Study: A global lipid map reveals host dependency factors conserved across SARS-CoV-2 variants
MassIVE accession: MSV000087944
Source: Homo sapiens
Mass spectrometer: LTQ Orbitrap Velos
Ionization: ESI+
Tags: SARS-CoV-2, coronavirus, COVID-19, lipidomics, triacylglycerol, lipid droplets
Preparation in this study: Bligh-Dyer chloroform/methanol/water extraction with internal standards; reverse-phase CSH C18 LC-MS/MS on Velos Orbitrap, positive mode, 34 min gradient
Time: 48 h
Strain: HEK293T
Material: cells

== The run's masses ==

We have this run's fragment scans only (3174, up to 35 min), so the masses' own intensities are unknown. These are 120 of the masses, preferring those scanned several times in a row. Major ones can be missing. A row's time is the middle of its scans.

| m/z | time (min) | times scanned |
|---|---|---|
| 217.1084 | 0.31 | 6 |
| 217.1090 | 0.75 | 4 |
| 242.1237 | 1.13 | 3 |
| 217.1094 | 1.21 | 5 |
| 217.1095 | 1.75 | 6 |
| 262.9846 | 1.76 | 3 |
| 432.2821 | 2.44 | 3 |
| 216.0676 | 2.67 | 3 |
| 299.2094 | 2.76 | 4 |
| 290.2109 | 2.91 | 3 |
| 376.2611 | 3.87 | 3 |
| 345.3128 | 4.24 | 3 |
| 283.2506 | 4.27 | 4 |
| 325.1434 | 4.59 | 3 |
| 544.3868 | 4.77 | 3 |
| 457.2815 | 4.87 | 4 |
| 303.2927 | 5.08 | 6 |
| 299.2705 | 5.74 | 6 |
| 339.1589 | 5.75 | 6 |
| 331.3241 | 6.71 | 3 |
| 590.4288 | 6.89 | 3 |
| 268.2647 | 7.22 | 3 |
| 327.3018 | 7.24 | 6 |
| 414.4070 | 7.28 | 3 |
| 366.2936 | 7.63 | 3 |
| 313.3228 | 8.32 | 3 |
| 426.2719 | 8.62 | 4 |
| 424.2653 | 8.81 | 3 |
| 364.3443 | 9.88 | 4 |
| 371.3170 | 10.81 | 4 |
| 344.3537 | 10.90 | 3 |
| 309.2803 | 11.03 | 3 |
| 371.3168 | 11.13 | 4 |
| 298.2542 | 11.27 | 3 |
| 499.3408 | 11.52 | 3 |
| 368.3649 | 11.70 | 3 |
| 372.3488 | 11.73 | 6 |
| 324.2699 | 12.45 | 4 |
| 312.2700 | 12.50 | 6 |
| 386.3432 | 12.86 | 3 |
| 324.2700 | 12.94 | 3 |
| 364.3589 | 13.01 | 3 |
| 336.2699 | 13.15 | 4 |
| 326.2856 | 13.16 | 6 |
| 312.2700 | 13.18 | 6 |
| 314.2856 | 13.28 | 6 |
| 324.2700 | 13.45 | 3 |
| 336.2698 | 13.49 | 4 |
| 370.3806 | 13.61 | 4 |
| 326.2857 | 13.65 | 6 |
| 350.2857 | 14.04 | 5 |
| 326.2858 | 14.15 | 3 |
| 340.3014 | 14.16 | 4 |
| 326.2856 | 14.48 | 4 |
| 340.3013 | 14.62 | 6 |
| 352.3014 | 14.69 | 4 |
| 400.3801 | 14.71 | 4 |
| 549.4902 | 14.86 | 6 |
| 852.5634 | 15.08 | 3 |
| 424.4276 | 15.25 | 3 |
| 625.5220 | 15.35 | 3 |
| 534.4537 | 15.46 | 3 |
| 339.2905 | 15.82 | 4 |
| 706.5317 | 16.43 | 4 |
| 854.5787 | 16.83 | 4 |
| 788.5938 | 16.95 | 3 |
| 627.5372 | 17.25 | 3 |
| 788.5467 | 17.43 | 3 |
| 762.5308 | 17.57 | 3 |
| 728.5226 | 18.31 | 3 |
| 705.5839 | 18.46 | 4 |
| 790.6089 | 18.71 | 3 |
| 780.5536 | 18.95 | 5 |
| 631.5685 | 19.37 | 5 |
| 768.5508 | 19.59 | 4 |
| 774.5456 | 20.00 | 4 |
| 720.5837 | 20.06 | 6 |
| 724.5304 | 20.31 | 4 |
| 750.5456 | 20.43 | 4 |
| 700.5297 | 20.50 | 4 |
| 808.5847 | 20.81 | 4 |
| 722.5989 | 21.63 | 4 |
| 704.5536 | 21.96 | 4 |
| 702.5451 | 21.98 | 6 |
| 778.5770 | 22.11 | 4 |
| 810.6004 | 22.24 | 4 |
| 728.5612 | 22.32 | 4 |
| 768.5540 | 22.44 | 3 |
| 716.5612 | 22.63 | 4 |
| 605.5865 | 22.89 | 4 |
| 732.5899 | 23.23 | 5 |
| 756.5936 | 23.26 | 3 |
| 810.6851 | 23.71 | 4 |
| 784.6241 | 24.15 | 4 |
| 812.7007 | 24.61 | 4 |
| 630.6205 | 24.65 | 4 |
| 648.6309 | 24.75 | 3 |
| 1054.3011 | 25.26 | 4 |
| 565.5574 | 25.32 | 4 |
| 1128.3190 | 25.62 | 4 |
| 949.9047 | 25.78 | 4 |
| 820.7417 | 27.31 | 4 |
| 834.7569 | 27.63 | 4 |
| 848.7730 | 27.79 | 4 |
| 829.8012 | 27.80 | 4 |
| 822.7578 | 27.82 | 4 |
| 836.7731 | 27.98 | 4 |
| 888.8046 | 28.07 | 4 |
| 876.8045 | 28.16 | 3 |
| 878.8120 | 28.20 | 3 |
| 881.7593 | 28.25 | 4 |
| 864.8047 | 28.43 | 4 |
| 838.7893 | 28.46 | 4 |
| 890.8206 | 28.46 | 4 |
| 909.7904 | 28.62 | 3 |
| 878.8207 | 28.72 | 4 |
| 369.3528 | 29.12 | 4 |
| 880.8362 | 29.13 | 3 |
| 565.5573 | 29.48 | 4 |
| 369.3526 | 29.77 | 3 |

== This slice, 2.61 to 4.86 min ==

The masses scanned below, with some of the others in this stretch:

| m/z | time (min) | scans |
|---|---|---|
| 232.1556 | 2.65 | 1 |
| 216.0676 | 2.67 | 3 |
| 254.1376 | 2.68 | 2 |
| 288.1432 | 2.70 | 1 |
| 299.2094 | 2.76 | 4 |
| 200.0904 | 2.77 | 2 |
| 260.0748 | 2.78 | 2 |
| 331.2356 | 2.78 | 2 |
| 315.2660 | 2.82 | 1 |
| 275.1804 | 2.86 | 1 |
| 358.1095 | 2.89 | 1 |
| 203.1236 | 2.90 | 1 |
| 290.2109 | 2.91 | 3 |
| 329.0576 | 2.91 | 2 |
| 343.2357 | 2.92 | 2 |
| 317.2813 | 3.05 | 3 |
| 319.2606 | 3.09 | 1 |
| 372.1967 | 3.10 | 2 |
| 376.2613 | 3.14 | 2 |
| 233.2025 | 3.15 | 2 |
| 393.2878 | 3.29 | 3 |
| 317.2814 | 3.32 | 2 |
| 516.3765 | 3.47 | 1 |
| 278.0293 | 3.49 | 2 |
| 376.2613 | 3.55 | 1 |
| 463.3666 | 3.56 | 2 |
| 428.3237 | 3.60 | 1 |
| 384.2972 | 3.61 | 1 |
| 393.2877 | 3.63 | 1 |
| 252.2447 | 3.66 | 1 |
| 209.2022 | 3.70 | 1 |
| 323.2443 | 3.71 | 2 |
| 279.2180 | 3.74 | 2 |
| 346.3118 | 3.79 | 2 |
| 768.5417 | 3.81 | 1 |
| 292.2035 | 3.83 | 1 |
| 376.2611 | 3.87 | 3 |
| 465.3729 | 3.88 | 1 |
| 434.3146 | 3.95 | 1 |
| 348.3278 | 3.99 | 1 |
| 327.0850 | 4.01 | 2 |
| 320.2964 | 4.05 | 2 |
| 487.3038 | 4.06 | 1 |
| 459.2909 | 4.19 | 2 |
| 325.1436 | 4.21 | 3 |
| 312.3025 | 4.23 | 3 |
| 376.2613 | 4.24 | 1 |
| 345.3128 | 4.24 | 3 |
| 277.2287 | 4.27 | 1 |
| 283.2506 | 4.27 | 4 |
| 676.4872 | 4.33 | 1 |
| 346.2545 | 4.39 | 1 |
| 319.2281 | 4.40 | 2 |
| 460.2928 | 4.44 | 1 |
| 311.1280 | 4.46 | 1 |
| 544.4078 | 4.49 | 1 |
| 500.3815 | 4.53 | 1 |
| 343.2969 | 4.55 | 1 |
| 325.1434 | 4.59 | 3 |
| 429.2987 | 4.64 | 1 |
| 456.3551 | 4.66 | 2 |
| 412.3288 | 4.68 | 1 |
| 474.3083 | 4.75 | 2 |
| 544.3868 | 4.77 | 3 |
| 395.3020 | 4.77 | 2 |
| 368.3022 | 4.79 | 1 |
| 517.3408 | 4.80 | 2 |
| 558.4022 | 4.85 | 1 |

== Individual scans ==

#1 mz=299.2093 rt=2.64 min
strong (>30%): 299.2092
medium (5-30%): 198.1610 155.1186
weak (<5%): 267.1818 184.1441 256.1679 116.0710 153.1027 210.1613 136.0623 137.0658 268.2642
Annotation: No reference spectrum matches. Candidate ion formulas, none certain: C14H27N4O3+, score 0.14. By mass alone: 155.1186 C8H15N2O+, 153.1027 C8H13N2O+, 116.0710 C5H10NO2+.

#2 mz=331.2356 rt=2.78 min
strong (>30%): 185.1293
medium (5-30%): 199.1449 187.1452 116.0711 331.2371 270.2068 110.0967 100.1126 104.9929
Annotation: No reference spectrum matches. Candidate ion formulas, none certain: C15H31N4O4+, score 0.17. By mass alone: 116.0711 C5H10NO2+, 110.0967 C7H12N+, 100.1126 C6H14N+.

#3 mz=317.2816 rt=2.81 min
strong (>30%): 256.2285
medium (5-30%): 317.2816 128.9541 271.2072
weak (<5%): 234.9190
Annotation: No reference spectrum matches. Candidate ion formulas, none certain: C17H37N2O3+, score 0.23.

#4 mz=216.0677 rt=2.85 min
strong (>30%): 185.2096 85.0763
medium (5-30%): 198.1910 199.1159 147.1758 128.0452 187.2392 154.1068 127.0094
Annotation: Best ion formula, uncertain: C7H15NNaO3S+. This scan alone may not settle the call. Much of the strong signal is not assigned to this ion.

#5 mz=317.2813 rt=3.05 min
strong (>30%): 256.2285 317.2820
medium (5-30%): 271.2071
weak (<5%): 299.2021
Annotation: Best ion formula, uncertain: C17H37N2O3+. This ion alone may not settle the call.
Assigned peaks:
317.2820: C17H37N2O3+ (precursor)
256.2285: C15H30NO2+

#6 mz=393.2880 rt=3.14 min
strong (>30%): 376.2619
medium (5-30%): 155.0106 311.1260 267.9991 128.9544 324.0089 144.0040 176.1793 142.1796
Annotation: Best ion formula, uncertain: C21H37N4O3+. This scan alone may not settle the call.
Assigned peaks:
376.2619: C21H34N3O3+

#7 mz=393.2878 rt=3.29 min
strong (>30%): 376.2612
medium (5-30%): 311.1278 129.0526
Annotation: Best ion formula, uncertain: C21H37N4O3+. This scan alone may not settle the call.
Assigned peaks:
376.2612: C21H34N3O3+

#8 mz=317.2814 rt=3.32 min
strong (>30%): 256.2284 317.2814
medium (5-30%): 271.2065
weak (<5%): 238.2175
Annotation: Ion C17H37N2O3+, likely [M+H]+ of C17H36N2O3; structure open.
Assigned peaks:
317.2814: C17H37N2O3+ (precursor)
256.2284: C15H30NO2+
238.2175: C15H28NO+
Structure candidates for C17H36N2O3 [M+H]+, most likely first:
O=C(CCCCCCCCCCCO)NCCCNCCO (in silico): 0.08
CCCCCCCCCC(O)CC(=O)NCCCNCCO (in silico): 0.07
something else: 0.85

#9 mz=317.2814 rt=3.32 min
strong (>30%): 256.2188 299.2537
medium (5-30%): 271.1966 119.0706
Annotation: Ion formula C17H37N2O3+; adduct and structure open. This scan alone may not settle the call. Much of the strong signal is not assigned to this ion.

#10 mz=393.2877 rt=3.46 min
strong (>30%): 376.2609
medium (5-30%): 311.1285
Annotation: Best ion formula, uncertain: C21H37N4O3+.
Assigned peaks:
376.2609: C21H34N3O3+

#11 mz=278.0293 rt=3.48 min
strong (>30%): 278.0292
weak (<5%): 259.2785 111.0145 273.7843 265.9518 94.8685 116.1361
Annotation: Ion formula C11H13NNaO2S2+; adduct and structure open. This ion alone may not settle the call.

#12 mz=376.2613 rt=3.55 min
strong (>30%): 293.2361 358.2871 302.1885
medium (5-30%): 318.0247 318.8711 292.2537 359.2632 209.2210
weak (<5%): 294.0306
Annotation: Best ion formula, uncertain: C21H34N3O3+. This ion alone may not settle the call.
Assigned peaks:
293.2361: C18H31NO2+•

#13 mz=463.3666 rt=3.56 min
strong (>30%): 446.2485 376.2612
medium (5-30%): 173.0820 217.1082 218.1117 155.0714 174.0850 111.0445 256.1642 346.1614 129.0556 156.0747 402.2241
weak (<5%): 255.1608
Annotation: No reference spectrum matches. No formula scored well. By mass alone: 155.0714 C8H11O3+, 129.0556 C6H9O3+, 111.0445 C6H7O2+.

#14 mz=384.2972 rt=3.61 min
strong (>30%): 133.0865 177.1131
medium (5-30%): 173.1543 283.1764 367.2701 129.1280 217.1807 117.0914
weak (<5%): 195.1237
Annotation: Ion C18H42NO7+, likely [M+NH4]+ of C18H38O7; structure open. Class: Organooxygen compounds.
Assigned peaks:
367.2701: C18H39O7+
283.1764: C12H27O7+
195.1237: C8H19O5+
177.1131: C8H17O4+
173.1543: C10H21O2+
133.0865: C6H13O3+
129.1280: C8H17O+
117.0914: C6H13O2+
Structure candidates for C18H38O7 [M+NH4]+, most likely first:
CCCCCCOCCOCCOCCOCCOCCOCCO: 0.43
CCC(C)CCOCCOCCOCCOCCOCCOCCO: 0.08
something else: 0.49

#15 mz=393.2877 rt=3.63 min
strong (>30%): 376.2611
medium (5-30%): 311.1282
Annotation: Best ion formula, uncertain: C21H37N4O3+.
Assigned peaks:
376.2611: C21H34N3O3+

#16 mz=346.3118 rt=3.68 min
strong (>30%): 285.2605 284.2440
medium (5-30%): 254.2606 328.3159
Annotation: Best ion formula, uncertain: C23H40NO+. This scan alone may not settle the call.

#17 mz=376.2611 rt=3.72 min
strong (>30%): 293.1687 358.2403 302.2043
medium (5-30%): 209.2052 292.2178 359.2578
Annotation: Best ion formula, uncertain: C21H34N3O3+. This scan alone may not settle the call. Much of the strong signal is not assigned to this ion.

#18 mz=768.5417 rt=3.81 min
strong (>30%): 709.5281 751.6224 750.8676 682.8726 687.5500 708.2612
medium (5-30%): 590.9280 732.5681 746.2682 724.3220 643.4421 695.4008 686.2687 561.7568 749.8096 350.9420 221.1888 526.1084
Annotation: Best ion formula, uncertain: C42H70N7O6+. This ion alone may not settle the call. Much of the strong signal is not assigned to this ion.

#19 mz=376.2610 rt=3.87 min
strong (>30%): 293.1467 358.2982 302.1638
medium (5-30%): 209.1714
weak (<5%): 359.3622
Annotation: Best ion formula, uncertain: C21H34N3O3+. This scan alone may not settle the call. Much of the strong signal is not assigned to this ion.

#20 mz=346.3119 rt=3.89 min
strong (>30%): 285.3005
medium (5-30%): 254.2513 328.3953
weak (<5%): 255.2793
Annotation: Ion formula C23H40NO+; adduct and structure open. This scan alone may not settle the call.

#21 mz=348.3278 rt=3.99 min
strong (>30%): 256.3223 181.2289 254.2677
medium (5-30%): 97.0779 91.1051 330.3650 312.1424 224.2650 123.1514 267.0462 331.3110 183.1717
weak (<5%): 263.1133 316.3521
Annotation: Best ion formula, uncertain: C23H42NO+. This scan alone may not settle the call. Much of the strong signal is not assigned to this ion.

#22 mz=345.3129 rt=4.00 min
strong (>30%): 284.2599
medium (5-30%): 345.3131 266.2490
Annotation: Best ion formula, uncertain: C19H41N2O3+.
Assigned peaks:
345.3131: C19H41N2O3+ (precursor)
284.2599: C17H34NO2+
266.2490: C17H32NO+
Structure candidates for C19H40N2O3 [M+H]+, most likely first:
C[N+](C)([O-])CCCNC(=O)CCCCCCCCCCCCCO (in silico): 0.13
something else: 0.87

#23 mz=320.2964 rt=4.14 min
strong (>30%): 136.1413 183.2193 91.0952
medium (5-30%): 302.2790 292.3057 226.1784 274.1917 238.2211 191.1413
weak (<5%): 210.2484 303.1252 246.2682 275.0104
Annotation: Best ion formula, uncertain: C21H38NO+. This scan alone may not settle the call. Much of the strong signal is not assigned to this ion.

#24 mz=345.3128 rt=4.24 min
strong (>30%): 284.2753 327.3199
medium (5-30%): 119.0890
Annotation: Best ion formula, uncertain: C19H41N2O3+. This scan alone may not settle the call. Much of the strong signal is not assigned to this ion.

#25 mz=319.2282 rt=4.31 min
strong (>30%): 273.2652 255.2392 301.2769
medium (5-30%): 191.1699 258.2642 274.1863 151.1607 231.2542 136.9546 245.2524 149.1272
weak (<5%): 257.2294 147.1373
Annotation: Best ion formula, uncertain: C20H31O3+. This scan alone may not settle the call. Much of the strong signal is not assigned to this ion.

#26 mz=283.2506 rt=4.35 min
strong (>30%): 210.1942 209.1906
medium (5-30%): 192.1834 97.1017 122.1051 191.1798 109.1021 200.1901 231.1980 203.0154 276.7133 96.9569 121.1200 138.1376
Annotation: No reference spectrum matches. No formula scored well.

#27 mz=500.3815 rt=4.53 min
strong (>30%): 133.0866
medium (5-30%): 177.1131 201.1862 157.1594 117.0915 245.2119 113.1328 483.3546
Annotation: Ion C24H54NO9+, likely [M+NH4]+ of C24H50O9; structure open. Class: Organooxygen compounds.
Assigned peaks:
483.3546: C24H51O9+
245.2119: C14H29O3+
201.1862: C12H25O2+
177.1131: C8H17O4+
157.1594: C10H21O+
133.0866: C6H13O3+
117.0915: C6H13O2+
113.1328: C8H17+
Structure candidates for C24H50O9 [M+NH4]+, most likely first:
CCCCCCCCOCCOCCOCCOCCOCCOCCOCCOCCO: 0.47
CCCCC(CC)COCCOCCOCCOCCOCCOCCOCCOCCO: 0.09
something else: 0.44

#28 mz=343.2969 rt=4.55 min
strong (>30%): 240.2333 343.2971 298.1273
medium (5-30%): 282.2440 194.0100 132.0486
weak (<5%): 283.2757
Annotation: Ion formula C19H39N2O3+; adduct and structure open. Class: Carboxylic acids and derivatives.
Assigned peaks:
343.2971: C19H39N2O3+ (precursor)
283.2757: C17H35N2O+
282.2440: C17H32NO2+
240.2333: C15H30NO+

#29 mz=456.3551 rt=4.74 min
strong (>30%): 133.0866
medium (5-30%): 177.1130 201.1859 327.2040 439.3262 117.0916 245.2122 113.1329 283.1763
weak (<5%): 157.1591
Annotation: Ion C22H50NO8+, likely [M+NH4]+ of C22H46O8; structure open. Class: Organooxygen compounds.
Assigned peaks:
283.1763: C12H27O7+
245.2122: C14H29O3+
201.1859: C12H25O2+
177.1130: C8H17O4+
157.1591: C10H21O+
133.0866: C6H13O3+
117.0916: C6H13O2+
113.1329: C8H17+

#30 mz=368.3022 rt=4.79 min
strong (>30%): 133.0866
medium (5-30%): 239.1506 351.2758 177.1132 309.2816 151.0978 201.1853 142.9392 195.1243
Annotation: Ion C18H42NO6+, likely [M+NH4]+ of C18H38O6; structure open. Class: Organooxygen compounds.
Assigned peaks:
351.2758: C18H39O6+
239.1506: C10H23O6+
201.1853: C12H25O2+
195.1243: C8H19O5+
177.1132: C8H17O4+
151.0978: C6H15O4+
133.0866: C6H13O3+
Structure candidates for C18H38O6 [M+NH4]+, most likely first:
3,6,9,12,15-Pentaoxatricosan-1-ol, CCCCCCCCOCCOCCOCCOCCOCCO: 0.44
CC(C)CCCCCOCCOCCOCCOCCOCCO: 0.08
CCCCC(C)CCOCCOCCOCCOCCOCCO: 0.08
CCC(C)CCCCOCCOCCOCCOCCOCCO: 0.05
something else: 0.35

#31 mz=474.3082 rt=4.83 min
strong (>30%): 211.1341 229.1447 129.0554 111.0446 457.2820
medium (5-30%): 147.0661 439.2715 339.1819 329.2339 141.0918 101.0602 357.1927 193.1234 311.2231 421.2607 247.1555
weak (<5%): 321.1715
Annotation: Ion formula C24H44NO8+; adduct and structure open.
Assigned peaks:
457.2820: C24H41O8+
439.2715: C24H39O7+
421.2607: C24H37O6+
357.1927: C18H29O7+
329.2339: C18H33O5+
311.2231: C18H31O4+
247.1555: C12H23O5+
229.1447: C12H21O4+
211.1341: C12H19O3+
193.1234: C12H17O2+
147.0661: C6H11O4+
141.0918: C8H13O2+
129.0554: C6H9O3+
111.0446: C6H7O2+
101.0602: C5H9O2+

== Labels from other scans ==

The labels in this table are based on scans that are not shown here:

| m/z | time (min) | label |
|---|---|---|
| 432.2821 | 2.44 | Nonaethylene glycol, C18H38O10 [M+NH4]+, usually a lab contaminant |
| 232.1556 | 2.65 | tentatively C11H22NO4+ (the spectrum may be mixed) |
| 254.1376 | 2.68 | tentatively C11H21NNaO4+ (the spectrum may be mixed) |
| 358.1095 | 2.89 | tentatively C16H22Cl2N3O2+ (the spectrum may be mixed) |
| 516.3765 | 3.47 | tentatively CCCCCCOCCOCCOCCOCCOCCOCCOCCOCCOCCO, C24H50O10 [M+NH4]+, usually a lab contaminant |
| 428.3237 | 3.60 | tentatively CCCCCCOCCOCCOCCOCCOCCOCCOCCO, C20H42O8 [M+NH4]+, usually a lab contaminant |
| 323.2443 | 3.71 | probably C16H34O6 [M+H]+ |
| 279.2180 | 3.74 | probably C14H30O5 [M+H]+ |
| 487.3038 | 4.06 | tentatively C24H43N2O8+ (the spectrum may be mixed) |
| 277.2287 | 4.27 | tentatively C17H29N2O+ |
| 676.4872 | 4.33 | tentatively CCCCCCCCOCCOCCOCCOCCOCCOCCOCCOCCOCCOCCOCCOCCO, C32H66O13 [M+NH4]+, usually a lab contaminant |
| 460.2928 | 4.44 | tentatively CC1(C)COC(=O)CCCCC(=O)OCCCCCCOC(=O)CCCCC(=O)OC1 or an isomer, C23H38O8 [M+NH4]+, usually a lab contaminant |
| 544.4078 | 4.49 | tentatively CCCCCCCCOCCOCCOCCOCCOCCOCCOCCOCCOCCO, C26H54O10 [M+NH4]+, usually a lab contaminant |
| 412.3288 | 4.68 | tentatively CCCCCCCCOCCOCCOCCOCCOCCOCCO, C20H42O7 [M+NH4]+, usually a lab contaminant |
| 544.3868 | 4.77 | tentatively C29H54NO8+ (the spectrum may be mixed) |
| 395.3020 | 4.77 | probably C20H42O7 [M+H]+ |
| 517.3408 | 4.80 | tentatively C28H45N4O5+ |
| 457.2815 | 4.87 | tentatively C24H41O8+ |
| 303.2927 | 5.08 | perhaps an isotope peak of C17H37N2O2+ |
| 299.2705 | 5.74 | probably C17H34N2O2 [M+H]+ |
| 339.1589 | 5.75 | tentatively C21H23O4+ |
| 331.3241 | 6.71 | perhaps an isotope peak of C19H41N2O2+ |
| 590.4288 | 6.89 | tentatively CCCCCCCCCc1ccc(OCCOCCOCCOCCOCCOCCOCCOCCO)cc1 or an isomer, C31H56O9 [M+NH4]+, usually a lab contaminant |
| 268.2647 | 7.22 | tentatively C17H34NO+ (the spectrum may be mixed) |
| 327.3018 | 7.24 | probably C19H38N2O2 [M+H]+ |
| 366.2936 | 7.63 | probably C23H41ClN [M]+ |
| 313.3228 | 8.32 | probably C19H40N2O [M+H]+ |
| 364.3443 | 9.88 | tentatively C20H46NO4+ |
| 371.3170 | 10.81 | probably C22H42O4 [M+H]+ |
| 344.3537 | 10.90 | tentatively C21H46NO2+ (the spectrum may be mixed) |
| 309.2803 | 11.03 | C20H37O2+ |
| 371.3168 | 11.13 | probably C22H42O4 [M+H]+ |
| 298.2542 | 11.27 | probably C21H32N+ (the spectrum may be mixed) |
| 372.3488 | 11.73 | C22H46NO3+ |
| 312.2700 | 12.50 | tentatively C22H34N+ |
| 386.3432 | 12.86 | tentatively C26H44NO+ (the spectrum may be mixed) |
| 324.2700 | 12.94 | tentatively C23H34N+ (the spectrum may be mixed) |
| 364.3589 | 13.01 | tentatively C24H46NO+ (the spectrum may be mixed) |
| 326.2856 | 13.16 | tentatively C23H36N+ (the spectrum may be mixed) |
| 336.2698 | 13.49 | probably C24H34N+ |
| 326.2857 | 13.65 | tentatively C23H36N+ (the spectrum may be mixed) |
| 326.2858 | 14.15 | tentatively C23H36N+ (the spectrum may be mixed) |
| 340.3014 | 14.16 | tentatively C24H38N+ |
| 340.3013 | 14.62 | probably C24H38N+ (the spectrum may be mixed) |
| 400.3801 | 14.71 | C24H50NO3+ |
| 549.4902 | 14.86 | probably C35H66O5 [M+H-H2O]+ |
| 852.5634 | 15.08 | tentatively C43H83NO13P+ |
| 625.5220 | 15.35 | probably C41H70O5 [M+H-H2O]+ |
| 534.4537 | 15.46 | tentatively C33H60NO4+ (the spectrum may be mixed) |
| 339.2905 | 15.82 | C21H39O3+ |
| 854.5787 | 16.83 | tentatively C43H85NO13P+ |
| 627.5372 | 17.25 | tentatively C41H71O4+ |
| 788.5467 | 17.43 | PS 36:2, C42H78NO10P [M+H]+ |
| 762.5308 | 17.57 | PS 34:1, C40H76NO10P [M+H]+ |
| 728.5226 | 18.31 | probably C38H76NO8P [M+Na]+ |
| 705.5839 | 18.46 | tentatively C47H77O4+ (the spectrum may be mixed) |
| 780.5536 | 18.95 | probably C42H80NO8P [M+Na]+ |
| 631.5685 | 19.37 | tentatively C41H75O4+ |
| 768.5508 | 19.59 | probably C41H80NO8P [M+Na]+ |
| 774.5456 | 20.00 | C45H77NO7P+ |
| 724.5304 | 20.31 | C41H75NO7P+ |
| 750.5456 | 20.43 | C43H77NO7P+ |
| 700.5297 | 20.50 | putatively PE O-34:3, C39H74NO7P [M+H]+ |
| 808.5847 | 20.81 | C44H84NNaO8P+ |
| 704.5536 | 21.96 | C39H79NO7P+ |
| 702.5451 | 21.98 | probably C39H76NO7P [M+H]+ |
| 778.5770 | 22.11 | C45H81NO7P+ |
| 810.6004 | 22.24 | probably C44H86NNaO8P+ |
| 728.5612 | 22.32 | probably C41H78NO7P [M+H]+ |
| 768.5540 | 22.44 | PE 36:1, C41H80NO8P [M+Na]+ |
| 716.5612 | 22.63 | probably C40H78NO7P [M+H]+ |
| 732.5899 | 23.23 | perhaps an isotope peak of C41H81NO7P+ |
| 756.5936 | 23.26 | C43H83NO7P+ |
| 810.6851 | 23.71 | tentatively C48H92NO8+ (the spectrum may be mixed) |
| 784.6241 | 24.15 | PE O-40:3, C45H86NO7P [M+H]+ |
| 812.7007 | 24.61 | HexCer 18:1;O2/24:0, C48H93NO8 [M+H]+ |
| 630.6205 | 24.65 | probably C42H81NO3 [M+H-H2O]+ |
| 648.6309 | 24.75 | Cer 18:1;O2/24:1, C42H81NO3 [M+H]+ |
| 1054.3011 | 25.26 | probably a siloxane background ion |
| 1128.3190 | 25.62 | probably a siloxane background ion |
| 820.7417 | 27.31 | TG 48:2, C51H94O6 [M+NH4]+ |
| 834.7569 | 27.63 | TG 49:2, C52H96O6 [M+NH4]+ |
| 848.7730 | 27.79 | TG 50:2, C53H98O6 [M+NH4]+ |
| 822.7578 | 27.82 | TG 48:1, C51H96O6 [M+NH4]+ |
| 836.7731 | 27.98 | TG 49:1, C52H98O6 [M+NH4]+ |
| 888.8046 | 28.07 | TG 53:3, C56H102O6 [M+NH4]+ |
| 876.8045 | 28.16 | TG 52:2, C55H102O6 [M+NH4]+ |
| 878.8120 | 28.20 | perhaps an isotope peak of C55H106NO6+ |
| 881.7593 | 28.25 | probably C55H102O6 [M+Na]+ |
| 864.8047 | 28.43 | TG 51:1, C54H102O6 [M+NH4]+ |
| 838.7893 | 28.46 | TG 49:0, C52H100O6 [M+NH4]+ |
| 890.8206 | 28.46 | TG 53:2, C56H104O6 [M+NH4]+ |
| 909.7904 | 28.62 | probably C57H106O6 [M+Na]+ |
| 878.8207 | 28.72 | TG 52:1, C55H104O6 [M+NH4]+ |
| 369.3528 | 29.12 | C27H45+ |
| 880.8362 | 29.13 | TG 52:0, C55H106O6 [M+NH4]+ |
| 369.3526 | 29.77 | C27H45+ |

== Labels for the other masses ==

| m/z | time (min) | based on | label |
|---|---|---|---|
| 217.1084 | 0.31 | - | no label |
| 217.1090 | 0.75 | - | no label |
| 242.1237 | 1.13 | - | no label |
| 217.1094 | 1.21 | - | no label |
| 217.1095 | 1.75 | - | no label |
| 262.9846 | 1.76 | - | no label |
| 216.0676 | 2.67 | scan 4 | tentatively C7H15NNaO3S+ (the spectrum may be mixed) |
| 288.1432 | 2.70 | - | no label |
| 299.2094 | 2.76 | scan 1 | no label |
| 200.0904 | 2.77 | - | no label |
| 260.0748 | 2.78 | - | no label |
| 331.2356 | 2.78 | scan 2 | no label |
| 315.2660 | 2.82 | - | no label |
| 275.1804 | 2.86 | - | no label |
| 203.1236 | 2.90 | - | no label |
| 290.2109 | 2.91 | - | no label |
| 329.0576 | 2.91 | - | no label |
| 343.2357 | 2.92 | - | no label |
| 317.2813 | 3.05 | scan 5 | tentatively C17H37N2O3+ |
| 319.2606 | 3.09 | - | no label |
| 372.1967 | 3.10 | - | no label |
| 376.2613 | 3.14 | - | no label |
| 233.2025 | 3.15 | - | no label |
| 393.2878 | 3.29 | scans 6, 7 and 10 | tentatively C21H37N4O3+ |
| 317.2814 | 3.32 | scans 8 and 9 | probably C17H36N2O3 [M+H]+ |
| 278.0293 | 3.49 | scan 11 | probably C11H13NNaO2S2+ |
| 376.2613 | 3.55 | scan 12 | tentatively C21H34N3O3+ |
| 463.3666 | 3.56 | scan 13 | no label |
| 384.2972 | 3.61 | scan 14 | probably C18H38O7 [M+NH4]+ |
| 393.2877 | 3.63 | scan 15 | tentatively C21H37N4O3+ |
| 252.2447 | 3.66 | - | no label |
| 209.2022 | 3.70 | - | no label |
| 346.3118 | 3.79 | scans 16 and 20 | tentatively C23H40NO+ |
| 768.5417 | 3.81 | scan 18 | tentatively C42H70N7O6+ (the spectrum may be mixed) |
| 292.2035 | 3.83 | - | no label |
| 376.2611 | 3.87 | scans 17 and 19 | tentatively C21H34N3O3+ (the spectrum may be mixed) |
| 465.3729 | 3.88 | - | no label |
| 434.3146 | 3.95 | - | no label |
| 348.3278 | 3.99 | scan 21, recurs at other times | tentatively C23H42NO+ (the spectrum may be mixed) (perhaps background, or a peak's tail) |
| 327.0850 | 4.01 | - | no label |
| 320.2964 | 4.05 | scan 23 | tentatively C21H38NO+ (the spectrum may be mixed) |
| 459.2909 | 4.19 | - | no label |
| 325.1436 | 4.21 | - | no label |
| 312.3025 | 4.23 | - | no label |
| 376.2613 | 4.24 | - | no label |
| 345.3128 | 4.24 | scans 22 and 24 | tentatively C19H41N2O3+ |
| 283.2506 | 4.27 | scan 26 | no label |
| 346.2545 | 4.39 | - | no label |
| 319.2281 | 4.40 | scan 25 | tentatively C20H31O3+ (the spectrum may be mixed) |
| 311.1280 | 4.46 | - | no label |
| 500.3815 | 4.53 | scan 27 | probably C24H50O9 [M+NH4]+, in a PEG-type series, so probably a contaminant |
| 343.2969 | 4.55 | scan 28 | C19H39N2O3+ |
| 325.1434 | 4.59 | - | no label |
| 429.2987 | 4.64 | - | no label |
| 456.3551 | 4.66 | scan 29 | probably C22H46O8 [M+NH4]+, in a PEG-type series, so probably a contaminant |
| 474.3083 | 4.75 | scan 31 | C24H44NO8+ |
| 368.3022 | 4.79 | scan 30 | probably C18H38O6 [M+NH4]+, in a PEG-type series, so probably a contaminant |
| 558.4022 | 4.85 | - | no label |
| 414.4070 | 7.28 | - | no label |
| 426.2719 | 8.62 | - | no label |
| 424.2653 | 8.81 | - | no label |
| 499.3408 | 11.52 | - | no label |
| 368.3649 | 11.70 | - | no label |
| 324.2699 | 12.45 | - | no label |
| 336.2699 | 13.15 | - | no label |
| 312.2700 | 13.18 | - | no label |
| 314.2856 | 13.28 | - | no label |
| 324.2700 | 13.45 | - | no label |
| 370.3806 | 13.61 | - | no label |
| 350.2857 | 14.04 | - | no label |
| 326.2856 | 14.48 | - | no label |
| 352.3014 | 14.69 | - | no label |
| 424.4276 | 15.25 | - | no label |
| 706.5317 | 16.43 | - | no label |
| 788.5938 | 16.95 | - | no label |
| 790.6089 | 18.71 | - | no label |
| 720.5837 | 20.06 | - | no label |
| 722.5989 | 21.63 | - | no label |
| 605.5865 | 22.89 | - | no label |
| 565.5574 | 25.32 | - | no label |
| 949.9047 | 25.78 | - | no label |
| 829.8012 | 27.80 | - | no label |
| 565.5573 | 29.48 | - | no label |